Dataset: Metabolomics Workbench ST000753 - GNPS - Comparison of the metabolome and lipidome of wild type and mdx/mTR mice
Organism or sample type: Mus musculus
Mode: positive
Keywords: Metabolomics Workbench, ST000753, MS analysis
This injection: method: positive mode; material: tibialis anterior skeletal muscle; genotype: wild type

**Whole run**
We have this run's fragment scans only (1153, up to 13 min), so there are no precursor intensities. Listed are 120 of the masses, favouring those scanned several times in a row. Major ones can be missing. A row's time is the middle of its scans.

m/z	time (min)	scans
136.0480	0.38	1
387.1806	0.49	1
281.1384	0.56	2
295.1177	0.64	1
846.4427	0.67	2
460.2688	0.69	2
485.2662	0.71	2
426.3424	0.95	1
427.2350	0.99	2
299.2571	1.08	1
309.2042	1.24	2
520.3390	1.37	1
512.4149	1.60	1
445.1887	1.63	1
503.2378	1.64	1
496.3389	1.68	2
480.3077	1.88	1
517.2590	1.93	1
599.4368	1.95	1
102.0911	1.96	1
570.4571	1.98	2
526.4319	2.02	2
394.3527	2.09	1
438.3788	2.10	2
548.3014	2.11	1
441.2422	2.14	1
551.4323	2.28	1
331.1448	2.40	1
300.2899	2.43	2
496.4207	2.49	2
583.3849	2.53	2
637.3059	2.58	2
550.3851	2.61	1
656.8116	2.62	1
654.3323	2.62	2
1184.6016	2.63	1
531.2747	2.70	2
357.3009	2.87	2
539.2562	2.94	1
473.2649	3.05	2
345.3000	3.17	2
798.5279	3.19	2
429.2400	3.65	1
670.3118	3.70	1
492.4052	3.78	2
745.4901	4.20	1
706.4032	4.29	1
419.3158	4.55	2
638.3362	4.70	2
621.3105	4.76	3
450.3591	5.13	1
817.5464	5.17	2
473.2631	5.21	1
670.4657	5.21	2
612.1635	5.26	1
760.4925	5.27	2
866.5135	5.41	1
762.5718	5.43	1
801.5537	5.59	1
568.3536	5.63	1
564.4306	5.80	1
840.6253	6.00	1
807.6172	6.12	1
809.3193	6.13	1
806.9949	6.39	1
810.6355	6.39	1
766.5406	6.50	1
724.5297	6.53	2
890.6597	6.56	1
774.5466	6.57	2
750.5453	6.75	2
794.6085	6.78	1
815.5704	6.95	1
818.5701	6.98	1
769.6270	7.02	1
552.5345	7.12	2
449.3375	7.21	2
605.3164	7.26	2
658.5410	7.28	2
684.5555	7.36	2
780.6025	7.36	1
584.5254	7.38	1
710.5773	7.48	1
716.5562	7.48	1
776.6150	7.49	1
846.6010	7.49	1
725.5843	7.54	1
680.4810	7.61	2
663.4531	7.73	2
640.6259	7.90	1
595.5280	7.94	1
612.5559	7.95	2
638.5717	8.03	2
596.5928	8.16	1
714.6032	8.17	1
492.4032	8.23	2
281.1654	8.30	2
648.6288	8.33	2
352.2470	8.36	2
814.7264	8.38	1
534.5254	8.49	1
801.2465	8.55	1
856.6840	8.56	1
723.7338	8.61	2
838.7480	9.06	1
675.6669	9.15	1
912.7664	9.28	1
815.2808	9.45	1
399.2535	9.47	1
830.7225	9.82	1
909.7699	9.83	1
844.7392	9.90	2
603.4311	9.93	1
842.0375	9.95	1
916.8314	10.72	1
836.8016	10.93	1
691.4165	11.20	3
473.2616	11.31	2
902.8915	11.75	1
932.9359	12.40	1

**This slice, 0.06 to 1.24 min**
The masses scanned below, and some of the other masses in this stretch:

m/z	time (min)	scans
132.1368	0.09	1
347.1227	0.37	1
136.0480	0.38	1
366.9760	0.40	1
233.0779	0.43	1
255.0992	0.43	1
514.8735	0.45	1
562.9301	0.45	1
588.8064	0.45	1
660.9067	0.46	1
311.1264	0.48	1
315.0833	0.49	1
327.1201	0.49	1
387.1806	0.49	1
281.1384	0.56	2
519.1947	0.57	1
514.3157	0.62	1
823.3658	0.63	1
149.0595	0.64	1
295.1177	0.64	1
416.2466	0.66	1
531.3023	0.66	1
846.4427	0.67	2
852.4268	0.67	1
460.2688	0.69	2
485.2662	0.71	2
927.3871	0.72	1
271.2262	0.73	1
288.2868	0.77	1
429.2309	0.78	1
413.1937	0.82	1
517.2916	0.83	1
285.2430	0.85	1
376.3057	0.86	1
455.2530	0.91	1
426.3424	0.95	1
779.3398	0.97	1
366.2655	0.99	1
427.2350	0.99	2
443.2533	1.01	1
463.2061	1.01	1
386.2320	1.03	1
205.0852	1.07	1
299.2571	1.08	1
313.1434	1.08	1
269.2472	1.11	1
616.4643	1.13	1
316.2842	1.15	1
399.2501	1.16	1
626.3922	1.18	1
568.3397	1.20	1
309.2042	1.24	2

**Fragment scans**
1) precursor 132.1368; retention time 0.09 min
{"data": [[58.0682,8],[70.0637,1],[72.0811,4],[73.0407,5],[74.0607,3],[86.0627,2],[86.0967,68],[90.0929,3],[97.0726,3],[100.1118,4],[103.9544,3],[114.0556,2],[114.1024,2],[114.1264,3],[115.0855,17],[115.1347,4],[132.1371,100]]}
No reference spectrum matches. Formula: undetermined. Low-mass fragments fit 100.1118 C6H14N+, 86.0967 C5H12N+, 72.0811 C4H10N+. Commonly read as 86.0967 (leucine or isoleucine immonium), though other structures fit.

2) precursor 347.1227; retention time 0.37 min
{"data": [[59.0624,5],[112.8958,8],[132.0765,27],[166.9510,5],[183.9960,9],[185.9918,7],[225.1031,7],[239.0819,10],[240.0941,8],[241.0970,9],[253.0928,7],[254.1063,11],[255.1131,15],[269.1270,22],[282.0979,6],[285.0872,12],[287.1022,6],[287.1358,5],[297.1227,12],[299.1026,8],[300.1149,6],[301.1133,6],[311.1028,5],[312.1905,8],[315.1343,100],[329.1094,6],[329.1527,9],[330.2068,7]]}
Tentative composition C17H19N2O6+.

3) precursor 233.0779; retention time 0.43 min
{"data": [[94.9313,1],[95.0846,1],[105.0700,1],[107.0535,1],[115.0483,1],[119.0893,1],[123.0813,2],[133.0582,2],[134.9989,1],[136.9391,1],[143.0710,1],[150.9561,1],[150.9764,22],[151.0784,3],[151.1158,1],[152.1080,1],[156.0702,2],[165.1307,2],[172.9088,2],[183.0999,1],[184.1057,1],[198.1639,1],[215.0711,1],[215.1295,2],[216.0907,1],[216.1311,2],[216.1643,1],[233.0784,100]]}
Tentative composition C11H14NaO4+. This spectrum alone may not be enough to confirm it.

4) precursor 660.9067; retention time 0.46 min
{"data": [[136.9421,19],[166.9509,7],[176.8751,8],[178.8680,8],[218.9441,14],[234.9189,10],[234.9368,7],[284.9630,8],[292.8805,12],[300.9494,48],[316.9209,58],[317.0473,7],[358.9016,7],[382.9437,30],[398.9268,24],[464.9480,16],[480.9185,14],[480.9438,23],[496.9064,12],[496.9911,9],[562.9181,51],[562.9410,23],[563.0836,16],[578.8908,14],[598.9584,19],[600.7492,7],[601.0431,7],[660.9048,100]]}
Likely inorganic or metal-containing ion. This scan alone may not settle the call.

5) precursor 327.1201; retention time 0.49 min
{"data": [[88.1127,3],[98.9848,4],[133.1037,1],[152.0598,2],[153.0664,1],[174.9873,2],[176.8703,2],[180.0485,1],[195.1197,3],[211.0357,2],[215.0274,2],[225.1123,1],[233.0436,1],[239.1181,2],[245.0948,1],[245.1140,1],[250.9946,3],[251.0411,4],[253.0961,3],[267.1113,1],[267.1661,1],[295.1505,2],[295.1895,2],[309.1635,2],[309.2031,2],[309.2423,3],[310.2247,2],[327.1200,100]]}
Tentative composition C14H19N2O7+. This spectrum alone may not be enough to confirm it.

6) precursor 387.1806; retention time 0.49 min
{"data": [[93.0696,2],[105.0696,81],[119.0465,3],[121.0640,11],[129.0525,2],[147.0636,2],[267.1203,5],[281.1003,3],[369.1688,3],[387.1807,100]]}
Likely formula C22H26O6 ([M+H]+, ion C22H27O6+).
Chance of each structure for C22H26O6 [M+H]+:
- Cc1ccc(C2OC3COC(c4ccc(C)cc4)OC3C(C(O)CO)O2)cc1 (0.51)
- Cc1ccc(C2OCC(C3OC(c4ccc(C)cc4)OC3C(O)CO)O2)cc1 (0.05)
- Cc1ccc(C2OCC(C(O)C(O)C3COC(c4ccc(C)cc4)O3)O2)cc1 (0.04)
- none of these (0.40)
Peak formulas, by exact mass:
- 387.1807 C22H27O6+ (precursor)
- 281.1003 C14H17O6+
- 121.0640 C8H9O+
- 105.0696 C8H9+

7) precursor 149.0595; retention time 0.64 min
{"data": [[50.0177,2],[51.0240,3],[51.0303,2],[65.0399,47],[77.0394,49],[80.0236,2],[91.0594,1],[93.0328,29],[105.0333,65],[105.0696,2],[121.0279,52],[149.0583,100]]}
The ion is C9H9O2+.
Peak formulas, by exact mass:
- 149.0583 C9H9O2+ (precursor)
- 121.0279 C7H5O2+ loss of C2H4
- 105.0333 C7H5O+ loss of C2H4O
- 93.0328 C6H5O+ loss of C3H4O
- 77.0394 C6H5+ loss of C3H4O2

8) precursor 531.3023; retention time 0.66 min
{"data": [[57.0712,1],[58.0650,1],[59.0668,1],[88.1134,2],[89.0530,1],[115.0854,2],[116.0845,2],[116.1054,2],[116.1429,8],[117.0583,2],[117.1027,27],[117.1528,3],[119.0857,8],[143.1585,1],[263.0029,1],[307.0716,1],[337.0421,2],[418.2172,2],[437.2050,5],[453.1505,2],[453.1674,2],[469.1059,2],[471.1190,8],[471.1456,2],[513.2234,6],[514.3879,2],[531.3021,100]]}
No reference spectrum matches. Formula: undetermined. Low-mass fragments fit 119.0857 C9H11+, 117.1027 C5H13N2O+, 116.1429 C7H18N+.

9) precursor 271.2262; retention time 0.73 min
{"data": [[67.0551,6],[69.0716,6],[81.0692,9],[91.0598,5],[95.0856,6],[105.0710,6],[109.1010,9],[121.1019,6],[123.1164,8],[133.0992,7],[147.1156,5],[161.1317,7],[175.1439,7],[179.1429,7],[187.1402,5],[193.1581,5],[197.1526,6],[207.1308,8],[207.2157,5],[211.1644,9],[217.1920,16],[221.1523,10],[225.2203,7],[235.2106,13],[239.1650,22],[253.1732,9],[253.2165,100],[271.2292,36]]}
Likely formula C16H30O3 ([M+H]+, ion C16H31O3+). This scan alone may not settle the call.
Chance of each structure for C16H30O3 [M+H]+:
- 8-Oxohexadecanoic acid, CCCCCCCCC(=O)CCCCCCC(=O)O (0.08)
- 4-keto palmitic acid, CCCCCCCCCCCCC(=O)CCC(=O)O (0.05)
- 9-Oxohexadecanoic acid, CCCCCCCC(=O)CCCCCCCC(=O)O (0.03)
- none of these (0.84)
Peak formulas, by exact mass:
- 271.2292 C16H31O3+ (precursor)
- 253.2165 C16H29O2+ loss of H2O
- 225.2203 C15H29O+ loss of CH2O2
- 197.1526 C12H21O2+ loss of C4H10O
- 193.1581 C13H21O+
- 123.1164 C9H15+
- 121.1019 C9H13+
- 109.1010 C8H13+
- 95.0856 C7H11+
- 81.0692 C6H9+
- 67.0551 C5H7+

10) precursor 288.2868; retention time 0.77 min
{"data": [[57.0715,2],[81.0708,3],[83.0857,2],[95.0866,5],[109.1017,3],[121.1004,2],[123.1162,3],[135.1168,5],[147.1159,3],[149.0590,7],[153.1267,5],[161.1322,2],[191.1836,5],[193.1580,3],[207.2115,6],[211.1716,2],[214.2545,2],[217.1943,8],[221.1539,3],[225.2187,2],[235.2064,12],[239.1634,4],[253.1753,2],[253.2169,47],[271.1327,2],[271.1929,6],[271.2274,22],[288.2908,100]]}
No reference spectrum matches. Formula: undetermined. Low-mass fragments fit 81.0708 C6H9+.

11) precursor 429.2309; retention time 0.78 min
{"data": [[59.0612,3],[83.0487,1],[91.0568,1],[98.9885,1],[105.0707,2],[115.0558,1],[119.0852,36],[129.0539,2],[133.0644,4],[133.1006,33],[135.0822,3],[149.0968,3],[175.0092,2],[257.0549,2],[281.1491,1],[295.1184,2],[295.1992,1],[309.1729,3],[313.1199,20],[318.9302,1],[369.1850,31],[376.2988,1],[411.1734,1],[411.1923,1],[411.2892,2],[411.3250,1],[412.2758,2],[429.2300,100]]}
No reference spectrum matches. Formula: undetermined. Low-mass fragments fit 149.0968 C10H13O+, 133.1006 C10H13+, 119.0852 C9H11+, 105.0707 C8H9+, 59.0612 C2H7N2+.

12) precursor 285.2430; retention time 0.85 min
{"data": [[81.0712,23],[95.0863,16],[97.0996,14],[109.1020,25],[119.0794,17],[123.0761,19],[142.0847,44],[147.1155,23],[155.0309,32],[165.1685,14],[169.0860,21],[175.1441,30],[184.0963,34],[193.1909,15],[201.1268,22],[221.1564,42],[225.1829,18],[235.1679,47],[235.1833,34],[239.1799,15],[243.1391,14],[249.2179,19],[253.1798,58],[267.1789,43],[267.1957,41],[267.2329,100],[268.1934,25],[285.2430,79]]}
The ion is C17H33O3+.

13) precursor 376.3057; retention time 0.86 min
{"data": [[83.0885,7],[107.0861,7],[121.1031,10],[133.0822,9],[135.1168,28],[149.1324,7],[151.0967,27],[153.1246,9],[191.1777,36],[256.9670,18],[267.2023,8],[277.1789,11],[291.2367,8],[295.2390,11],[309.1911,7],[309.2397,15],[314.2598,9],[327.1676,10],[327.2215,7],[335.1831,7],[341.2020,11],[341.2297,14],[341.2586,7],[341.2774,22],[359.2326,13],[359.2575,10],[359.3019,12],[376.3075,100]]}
Tentative composition C20H42NO5+.

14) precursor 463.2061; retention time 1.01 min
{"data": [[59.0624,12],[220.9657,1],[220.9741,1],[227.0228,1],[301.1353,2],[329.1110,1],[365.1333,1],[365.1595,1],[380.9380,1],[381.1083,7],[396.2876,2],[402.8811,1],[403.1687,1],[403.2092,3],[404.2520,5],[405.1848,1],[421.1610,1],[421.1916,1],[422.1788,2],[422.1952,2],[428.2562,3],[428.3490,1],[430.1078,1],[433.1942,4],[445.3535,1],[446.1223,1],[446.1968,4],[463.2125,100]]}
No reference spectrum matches. Formula: undetermined. Neutral losses: CH2O to 433.1942.

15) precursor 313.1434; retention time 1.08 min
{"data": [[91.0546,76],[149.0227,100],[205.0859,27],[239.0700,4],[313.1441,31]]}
The ion is C19H21O4+.
Peak formulas, by exact mass:
- 313.1441 C19H21O4+ (precursor)
- 239.0700 C15H11O3+ loss of C4H10O
- 205.0859 C12H13O3+
- 149.0227 C8H5O3+
- 91.0546 C7H7+

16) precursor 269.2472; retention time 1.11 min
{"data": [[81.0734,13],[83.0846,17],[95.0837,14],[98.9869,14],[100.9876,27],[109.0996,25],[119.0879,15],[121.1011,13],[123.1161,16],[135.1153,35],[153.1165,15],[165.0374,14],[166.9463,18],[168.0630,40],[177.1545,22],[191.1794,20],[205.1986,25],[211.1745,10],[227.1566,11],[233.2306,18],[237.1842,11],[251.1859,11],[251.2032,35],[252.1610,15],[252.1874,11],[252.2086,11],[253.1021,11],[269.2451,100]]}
Tentative composition C17H33O2+.

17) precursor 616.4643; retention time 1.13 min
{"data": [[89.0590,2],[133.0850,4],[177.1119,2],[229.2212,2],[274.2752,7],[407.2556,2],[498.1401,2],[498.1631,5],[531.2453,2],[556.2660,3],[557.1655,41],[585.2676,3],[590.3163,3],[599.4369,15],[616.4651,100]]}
Tentative composition C30H66NO11+. This spectrum alone may not be enough to confirm it.

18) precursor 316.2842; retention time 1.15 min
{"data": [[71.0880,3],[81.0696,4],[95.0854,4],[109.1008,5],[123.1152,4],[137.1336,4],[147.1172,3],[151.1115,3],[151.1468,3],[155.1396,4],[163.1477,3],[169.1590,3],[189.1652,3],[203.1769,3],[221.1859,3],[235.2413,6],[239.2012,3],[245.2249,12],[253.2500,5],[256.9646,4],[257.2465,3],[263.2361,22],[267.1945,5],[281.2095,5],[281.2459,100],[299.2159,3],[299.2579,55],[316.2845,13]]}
The ion is C18H38NO3+.
Peak formulas, by exact mass:
- 316.2845 C18H38NO3+ (precursor)
- 299.2579 C18H35O3+ loss of NH3
- 281.2459 C18H33O2+ loss of H2O + NH3
- 263.2361 C18H31O+ loss of 2 H2O + NH3
- 245.2249 C18H29+
- 235.2413 C17H31+
- 109.1008 C8H13+
- 95.0854 C7H11+

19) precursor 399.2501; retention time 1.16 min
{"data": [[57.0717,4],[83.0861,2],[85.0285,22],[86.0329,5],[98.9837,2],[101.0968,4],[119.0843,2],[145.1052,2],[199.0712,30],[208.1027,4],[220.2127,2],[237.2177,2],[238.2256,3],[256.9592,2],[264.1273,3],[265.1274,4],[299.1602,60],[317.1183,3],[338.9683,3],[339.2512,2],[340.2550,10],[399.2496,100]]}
C18H39O7P, seen as [M+H]+; assigned to Tri(butoxyethyl)phosphate, CCCCOCCOP(=O)(OCCOCCCC)OCCOCCCC.
Chance of each structure for C18H39O7P [M+H]+:
- Tri(butoxyethyl)phosphate, CCCCOCCOP(=O)(OCCOCCCC)OCCOCCCC (0.94)
- none of these (0.06)
Peak formulas, by exact mass:
- 399.2496 C18H40O7P+ (precursor)
- 299.1602 C12H28O6P+
- 101.0968 C6H13O+
- 85.0285 C4H5O2+

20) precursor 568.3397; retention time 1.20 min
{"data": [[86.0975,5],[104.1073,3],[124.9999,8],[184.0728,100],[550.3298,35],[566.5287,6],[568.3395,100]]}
Fragments are those of a lysophosphatidylcholine. Mass fits LPC 22:6, C30H50NO7P, as [M+H]+.
Peak formulas, by exact mass:
- 568.3395 C30H51NO7P+ (precursor)
- 550.3298 C30H49NO6P+ loss of H2O
- 184.0728 C5H15NO4P+
- 124.9999 C2H6O4P+

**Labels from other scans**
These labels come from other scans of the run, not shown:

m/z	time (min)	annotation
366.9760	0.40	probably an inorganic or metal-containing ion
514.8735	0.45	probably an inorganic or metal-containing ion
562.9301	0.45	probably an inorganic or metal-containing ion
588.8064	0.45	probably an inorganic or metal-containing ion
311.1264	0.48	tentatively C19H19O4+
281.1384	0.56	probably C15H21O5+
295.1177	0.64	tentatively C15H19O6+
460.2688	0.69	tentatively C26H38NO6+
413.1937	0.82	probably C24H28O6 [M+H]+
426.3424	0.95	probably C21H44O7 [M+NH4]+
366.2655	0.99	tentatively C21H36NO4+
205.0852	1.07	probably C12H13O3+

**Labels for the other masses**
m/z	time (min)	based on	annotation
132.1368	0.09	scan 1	unknown
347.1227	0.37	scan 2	tentatively C17H19N2O6+
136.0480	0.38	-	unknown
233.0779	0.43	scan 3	tentatively C11H14NaO4+
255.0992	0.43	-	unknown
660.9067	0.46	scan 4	probably an inorganic or metal-containing ion
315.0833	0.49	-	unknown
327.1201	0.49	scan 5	tentatively C14H19N2O7+
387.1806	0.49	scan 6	probably C22H26O6 [M+H]+
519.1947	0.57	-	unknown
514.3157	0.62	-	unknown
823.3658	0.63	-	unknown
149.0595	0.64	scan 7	C9H9O2+
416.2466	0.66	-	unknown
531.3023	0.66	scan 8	unknown
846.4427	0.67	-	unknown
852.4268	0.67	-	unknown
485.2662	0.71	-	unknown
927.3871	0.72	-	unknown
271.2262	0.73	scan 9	probably C16H30O3 [M+H]+
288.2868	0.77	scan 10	unknown
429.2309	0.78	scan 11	unknown
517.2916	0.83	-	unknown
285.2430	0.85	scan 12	probably C17H33O3+
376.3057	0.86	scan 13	tentatively C20H42NO5+
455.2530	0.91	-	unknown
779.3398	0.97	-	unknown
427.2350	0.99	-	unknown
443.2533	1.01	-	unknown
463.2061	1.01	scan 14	unknown
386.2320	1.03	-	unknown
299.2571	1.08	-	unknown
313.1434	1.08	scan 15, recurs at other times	C19H21O4+ (perhaps background, or a peak's tail)
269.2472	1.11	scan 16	tentatively C17H33O2+
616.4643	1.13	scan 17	tentatively C30H66NO11+
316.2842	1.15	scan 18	C18H38NO3+
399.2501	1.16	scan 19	Tri(butoxyethyl)phosphate, C18H39O7P [M+H]+, usually a lab contaminant
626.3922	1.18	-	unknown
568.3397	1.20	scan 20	LPC 22:6, C30H50NO7P [M+H]+
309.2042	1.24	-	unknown